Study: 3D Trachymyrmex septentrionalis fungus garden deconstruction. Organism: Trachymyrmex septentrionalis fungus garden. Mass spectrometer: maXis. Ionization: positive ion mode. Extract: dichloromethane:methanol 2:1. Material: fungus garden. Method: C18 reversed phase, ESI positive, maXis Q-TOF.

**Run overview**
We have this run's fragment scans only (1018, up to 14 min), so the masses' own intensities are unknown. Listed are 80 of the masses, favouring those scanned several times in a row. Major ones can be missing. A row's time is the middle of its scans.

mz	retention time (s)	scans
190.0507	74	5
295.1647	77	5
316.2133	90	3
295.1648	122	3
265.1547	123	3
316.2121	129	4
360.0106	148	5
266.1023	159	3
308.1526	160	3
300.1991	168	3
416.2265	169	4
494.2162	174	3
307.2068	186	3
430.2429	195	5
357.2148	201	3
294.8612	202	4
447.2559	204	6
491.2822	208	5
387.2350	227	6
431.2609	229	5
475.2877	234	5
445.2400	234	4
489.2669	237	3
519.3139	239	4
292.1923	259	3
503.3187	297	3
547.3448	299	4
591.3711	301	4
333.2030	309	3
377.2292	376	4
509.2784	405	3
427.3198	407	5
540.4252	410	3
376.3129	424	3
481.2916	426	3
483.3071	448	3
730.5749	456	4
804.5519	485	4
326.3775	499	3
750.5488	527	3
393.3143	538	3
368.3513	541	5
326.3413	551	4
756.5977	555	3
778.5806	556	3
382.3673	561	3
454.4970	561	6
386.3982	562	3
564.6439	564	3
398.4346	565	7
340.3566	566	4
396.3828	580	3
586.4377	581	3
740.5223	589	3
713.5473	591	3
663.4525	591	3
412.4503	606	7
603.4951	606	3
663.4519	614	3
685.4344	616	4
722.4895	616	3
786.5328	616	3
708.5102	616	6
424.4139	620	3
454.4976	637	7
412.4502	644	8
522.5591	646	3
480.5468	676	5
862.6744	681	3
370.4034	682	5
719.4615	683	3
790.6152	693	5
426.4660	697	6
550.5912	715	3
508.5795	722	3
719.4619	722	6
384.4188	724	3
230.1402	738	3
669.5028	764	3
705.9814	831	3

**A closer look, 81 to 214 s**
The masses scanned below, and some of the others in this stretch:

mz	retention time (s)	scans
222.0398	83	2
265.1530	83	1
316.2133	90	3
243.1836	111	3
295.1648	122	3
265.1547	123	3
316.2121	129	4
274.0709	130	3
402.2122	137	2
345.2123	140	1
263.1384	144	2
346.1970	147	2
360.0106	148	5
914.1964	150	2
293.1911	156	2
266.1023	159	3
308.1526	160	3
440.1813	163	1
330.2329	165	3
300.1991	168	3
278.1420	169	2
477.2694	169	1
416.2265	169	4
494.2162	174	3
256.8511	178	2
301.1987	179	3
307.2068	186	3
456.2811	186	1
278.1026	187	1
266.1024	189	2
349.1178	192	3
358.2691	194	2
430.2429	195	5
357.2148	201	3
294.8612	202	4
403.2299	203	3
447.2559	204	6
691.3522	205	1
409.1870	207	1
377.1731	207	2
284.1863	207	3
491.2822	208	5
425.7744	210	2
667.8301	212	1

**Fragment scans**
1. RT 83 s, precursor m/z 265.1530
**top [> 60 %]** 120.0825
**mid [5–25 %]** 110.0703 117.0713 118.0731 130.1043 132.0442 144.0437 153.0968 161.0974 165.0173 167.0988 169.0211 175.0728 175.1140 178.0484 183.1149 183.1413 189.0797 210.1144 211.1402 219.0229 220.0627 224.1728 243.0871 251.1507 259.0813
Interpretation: Best ion formula, uncertain: C14H21N2O3+. A better scan would help confirm this. Some main peaks are unassigned, so the spectrum may be mixed.

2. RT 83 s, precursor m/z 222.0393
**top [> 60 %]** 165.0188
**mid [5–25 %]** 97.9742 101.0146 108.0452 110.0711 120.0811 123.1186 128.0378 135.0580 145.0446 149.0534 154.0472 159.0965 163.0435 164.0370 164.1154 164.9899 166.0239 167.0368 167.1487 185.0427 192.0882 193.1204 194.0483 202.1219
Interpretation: Fragments with one fitting formula: 108.0452 C6H6NO+. No formula scored well. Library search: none.

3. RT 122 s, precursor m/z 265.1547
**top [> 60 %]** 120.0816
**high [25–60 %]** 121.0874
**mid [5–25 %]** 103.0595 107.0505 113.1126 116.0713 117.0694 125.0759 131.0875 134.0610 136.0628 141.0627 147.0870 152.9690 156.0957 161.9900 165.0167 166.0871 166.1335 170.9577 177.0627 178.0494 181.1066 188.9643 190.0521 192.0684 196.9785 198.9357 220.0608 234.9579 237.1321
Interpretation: C14H21N2O3+; most likely C14H20N2O3 as [M+H]+. No structure assigned. Estimated probability 0.91. Class: Carboxylic acids and derivatives.
Chance of each structure for C14H20N2O3 [M+H]+: 2-(butylcarbamoylamino)-3-phenylpropanoic acid, CCCCNC(=O)NC(Cc1ccccc1)C(=O)O 18% | 2-(butan-2-ylcarbamoylamino)-3-phenylpropanoic acid, CCC(C)NC(=O)NC(Cc1ccccc1)C(=O)O 4% | Phenylalanylvaline, CC(C)C(NC(=O)C(N)Cc1ccccc1)C(=O)O 3% | other 75%

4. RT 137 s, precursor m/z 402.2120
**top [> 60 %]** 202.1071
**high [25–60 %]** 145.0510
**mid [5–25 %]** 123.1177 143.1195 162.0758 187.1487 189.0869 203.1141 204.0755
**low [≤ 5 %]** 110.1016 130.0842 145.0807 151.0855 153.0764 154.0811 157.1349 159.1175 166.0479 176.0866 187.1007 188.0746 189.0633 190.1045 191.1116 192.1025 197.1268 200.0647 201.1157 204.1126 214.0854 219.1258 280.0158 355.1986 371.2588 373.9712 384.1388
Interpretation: Peaks explained: 202.1071 C9H16NO4+, 145.0510 C6H9O4+. C19H32NO8+; most likely C19H31NO8 as [M+H]+. No structure assigned. Estimated probability 0.90. Class: Carboxylic acids and derivatives.
Chance of each structure for C19H31NO8 [M+H]+: CC1(C)CC(OC(=O)CCC(=O)O)CC(C)(C)N1CCOC(=O)CCC(=O)O (in silico) 22% | other 78%

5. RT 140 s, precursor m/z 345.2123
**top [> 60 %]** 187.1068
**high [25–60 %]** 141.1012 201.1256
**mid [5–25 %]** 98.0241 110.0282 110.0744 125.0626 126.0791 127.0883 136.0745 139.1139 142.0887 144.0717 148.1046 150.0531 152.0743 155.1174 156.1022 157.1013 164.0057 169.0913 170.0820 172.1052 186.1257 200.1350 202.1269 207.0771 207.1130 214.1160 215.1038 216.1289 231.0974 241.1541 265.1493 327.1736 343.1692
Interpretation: Fragments with one fitting formula: 98.0241 C4H4NO2+. No formula scored well. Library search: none.

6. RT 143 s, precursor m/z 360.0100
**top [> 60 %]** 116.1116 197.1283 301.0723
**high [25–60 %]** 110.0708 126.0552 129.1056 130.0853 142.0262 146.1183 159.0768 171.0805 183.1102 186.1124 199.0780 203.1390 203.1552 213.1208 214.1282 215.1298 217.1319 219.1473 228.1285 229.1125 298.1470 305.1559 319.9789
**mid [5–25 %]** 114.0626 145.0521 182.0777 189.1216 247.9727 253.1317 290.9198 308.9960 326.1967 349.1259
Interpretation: Fragments with one fitting formula: 159.0768 C6H11N2O3+. No formula scored well. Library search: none.

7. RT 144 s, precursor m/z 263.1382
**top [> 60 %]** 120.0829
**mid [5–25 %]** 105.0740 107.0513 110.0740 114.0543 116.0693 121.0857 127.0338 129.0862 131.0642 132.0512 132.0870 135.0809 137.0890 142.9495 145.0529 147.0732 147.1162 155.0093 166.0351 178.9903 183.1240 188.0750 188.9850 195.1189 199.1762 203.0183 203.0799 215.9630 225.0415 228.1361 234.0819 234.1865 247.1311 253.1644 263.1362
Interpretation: Fragment formulas: 147.1162 C11H15+, 114.0543 C5H8NO2+. C14H19N2O3+; most likely C14H18N2O3 as [M+H]+. No structure assigned. Some main peaks are unassigned, so the spectrum may be mixed.

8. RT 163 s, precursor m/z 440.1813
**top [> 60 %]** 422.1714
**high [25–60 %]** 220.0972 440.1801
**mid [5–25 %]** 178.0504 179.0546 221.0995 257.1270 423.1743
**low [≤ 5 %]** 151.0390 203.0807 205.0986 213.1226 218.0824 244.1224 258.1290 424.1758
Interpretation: Assigned ions: 422.1714 C23H24N3O5+, 220.0972 C12H14NO3+, 178.0504 C9H8NO3+. Ion formula C23H26N3O6+; adduct and structure open. Estimated probability 0.97.

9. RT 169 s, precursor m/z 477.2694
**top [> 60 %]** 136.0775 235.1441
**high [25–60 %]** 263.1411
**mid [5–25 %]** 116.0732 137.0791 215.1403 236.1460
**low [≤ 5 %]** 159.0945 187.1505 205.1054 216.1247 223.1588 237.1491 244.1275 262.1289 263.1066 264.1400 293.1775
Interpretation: Fragment formulas: 263.1411 C14H19N2O3+, 235.1441 C13H19N2O2+, 215.1403 C10H19N2O3+. C24H37N4O6+; most likely C24H36N4O6 as [M+H]+. No structure assigned. Estimated probability 0.97. Class: Carboxylic acids and derivatives.
Chance of each structure for C24H36N4O6 [M+H]+: CC(C)C(NC(=O)C(N)Cc1ccc(O)cc1)C(=O)NC(C(=O)N1CCCC1C(=O)O)C(C)C (in silico) 19% | other 81%

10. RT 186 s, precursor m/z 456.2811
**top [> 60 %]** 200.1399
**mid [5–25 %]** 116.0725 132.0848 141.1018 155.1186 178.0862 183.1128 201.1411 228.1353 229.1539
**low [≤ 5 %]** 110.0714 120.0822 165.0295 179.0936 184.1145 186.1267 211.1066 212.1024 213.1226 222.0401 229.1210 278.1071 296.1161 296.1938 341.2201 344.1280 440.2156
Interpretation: Fragment formulas: 228.1353 C10H18N3O3+, 200.1399 C9H18N3O2+, 183.1128 C9H15N2O2+, 178.0862 C10H12NO2+, 155.1186 C8H15N2O+. C21H38N5O6+; most likely C21H37N5O6 as [M+H]+. No structure assigned. Estimated probability 0.94.
Chance of each structure for C21H37N5O6 [M+H]+: CC(C)CC(NC(=O)C(N)CC(N)=O)C(=O)NC(CC(C)C)C(=O)N1CCCC1C(=O)O (in silico) 5% | CCC(C)C(NC(=O)C(N)CC(N)=O)C(=O)NC(CC(C)C)C(=O)N1CCCC1C(=O)O (in silico) 4% | CCC(C)C(NC(=O)C(CC(C)C)NC(=O)C(N)CC(N)=O)C(=O)N1CCCC1C(=O)O (in silico) 3% | other 88%

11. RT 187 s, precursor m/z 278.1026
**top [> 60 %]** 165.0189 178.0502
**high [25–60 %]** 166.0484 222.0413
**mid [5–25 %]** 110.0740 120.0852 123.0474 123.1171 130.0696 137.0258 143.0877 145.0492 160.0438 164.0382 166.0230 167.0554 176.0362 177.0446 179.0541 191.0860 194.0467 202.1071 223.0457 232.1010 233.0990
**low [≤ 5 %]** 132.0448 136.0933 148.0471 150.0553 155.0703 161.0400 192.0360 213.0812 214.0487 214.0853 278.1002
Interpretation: Losses from the precursor: C4H8 to 222.0413. C14H16NO5+; most likely C14H15NO5 as [M+H]+. No structure assigned. A better scan would help confirm this. Estimated probability 0.78.

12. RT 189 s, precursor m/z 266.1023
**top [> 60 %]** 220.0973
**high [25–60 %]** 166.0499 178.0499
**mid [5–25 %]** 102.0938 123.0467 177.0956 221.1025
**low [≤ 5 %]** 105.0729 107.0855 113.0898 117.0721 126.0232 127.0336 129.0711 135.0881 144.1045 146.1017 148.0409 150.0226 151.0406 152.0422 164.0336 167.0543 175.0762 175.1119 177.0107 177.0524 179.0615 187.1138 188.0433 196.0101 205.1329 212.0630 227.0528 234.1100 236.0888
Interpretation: Peaks explained: 220.0973 C12H14NO3+, 178.0499 C9H8NO3+, 166.0499 C8H8NO3+. C13H16NO5+; most likely C13H15NO5 as [M+H]+. No structure assigned. Estimated probability 0.95. Class: Carboxylic acids and derivatives.
Chance of each structure for C13H15NO5 [M+H]+: CC(C)C(C(=O)O)N1Cc2c(O)cc(O)cc2C1=O (in silico) 13% | Meyeroguilline A, O=C(O)CCCCN1Cc2c(O)cc(O)cc2C1=O 5% | CCCC(C(=O)O)N1Cc2c(O)cc(O)cc2C1=O (in silico) 4% | other 78%

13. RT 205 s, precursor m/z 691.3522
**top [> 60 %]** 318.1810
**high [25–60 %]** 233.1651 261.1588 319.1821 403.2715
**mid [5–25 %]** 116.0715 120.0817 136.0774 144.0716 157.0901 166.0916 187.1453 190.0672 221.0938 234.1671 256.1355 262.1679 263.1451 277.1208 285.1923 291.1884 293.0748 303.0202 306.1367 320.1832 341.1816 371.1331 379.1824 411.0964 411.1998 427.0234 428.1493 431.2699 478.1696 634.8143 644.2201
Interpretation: Fragments with one fitting formula: 120.0817 C8H10N+, 116.0715 C5H10NO2+. Commonly read as 120.0817 (phenylalanine immonium), though other structures fit. No formula scored well. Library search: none.

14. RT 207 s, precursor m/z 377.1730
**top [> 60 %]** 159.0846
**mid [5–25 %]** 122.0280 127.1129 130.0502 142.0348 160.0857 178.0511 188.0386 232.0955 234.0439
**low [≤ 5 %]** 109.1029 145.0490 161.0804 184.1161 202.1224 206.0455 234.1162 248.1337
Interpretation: Peaks explained: 188.0386 C7H10NO3S+, 159.0846 C8H15OS+, 127.1129 C8H15O+, 122.0280 C3H8NO2S+. C16H29N2O6S+; most likely C16H28N2O6S as [M+H]+. No structure assigned. Estimated probability 0.97. Class: Carboxylic acids and derivatives.
Chance of each structure for C16H28N2O6S [M+H]+: CCCCCC(=O)CCSCC(NC(=O)CCC(N)C(=O)O)C(=O)O (in silico) 19% | other 81%

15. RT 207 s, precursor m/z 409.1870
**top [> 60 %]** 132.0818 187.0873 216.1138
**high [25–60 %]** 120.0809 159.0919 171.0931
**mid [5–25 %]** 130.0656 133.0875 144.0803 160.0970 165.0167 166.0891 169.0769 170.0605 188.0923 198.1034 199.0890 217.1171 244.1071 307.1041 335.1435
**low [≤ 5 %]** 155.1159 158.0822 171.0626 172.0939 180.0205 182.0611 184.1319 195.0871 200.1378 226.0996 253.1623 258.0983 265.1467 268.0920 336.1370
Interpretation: Assigned product ions: 187.0873 C11H11N2O+, 132.0818 C9H10N+. Ion formula C22H25N4O4+; adduct and structure open. Estimated probability 0.99. Class: Carboxylic acids and derivatives.

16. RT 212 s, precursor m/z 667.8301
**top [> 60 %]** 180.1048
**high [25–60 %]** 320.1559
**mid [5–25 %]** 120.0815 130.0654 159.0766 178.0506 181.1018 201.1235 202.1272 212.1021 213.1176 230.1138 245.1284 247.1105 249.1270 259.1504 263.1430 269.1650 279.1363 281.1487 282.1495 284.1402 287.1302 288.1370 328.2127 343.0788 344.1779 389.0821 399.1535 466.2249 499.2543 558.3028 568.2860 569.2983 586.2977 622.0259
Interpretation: Fragments with one fitting formula: 159.0766 C6H11N2O3+, 130.0654 C9H8N+, 120.0815 C8H10N+. No formula scored well. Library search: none.

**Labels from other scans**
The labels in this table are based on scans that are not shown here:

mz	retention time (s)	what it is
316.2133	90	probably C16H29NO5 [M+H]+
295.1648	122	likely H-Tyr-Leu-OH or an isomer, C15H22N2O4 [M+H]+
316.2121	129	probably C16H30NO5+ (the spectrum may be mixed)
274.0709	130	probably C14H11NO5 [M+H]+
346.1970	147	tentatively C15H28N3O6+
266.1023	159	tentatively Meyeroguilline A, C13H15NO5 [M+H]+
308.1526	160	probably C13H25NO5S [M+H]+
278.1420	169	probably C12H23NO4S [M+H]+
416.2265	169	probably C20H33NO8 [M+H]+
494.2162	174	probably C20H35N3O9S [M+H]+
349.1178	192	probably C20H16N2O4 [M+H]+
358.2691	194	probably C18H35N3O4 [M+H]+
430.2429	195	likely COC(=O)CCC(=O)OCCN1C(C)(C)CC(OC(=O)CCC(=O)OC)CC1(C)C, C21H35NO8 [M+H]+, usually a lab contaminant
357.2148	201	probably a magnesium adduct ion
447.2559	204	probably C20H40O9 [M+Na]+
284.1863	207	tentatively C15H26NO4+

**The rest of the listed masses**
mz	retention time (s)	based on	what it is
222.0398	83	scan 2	unlabelled
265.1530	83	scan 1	tentatively C14H21N2O3+ (the spectrum may be mixed)
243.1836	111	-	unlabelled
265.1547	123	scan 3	probably C14H20N2O3 [M+H]+
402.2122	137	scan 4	probably C19H31NO8 [M+H]+
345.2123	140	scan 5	unlabelled
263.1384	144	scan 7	probably C14H18N2O3 [M+H]+ (the spectrum may be mixed)
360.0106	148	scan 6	unlabelled
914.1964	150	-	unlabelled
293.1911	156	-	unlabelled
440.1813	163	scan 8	C23H26N3O6+
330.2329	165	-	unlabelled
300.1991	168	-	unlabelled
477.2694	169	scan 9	probably C24H36N4O6 [M+H]+
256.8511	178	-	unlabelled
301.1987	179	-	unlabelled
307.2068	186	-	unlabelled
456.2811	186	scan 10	probably C21H37N5O6 [M+H]+
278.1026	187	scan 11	probably C14H15NO5 [M+H]+
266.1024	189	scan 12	probably C13H15NO5 [M+H]+
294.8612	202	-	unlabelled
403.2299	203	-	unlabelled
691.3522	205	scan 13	unlabelled
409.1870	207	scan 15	C22H25N4O4+
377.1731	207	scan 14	probably C16H28N2O6S [M+H]+
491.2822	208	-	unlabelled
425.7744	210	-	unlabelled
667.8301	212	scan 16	unlabelled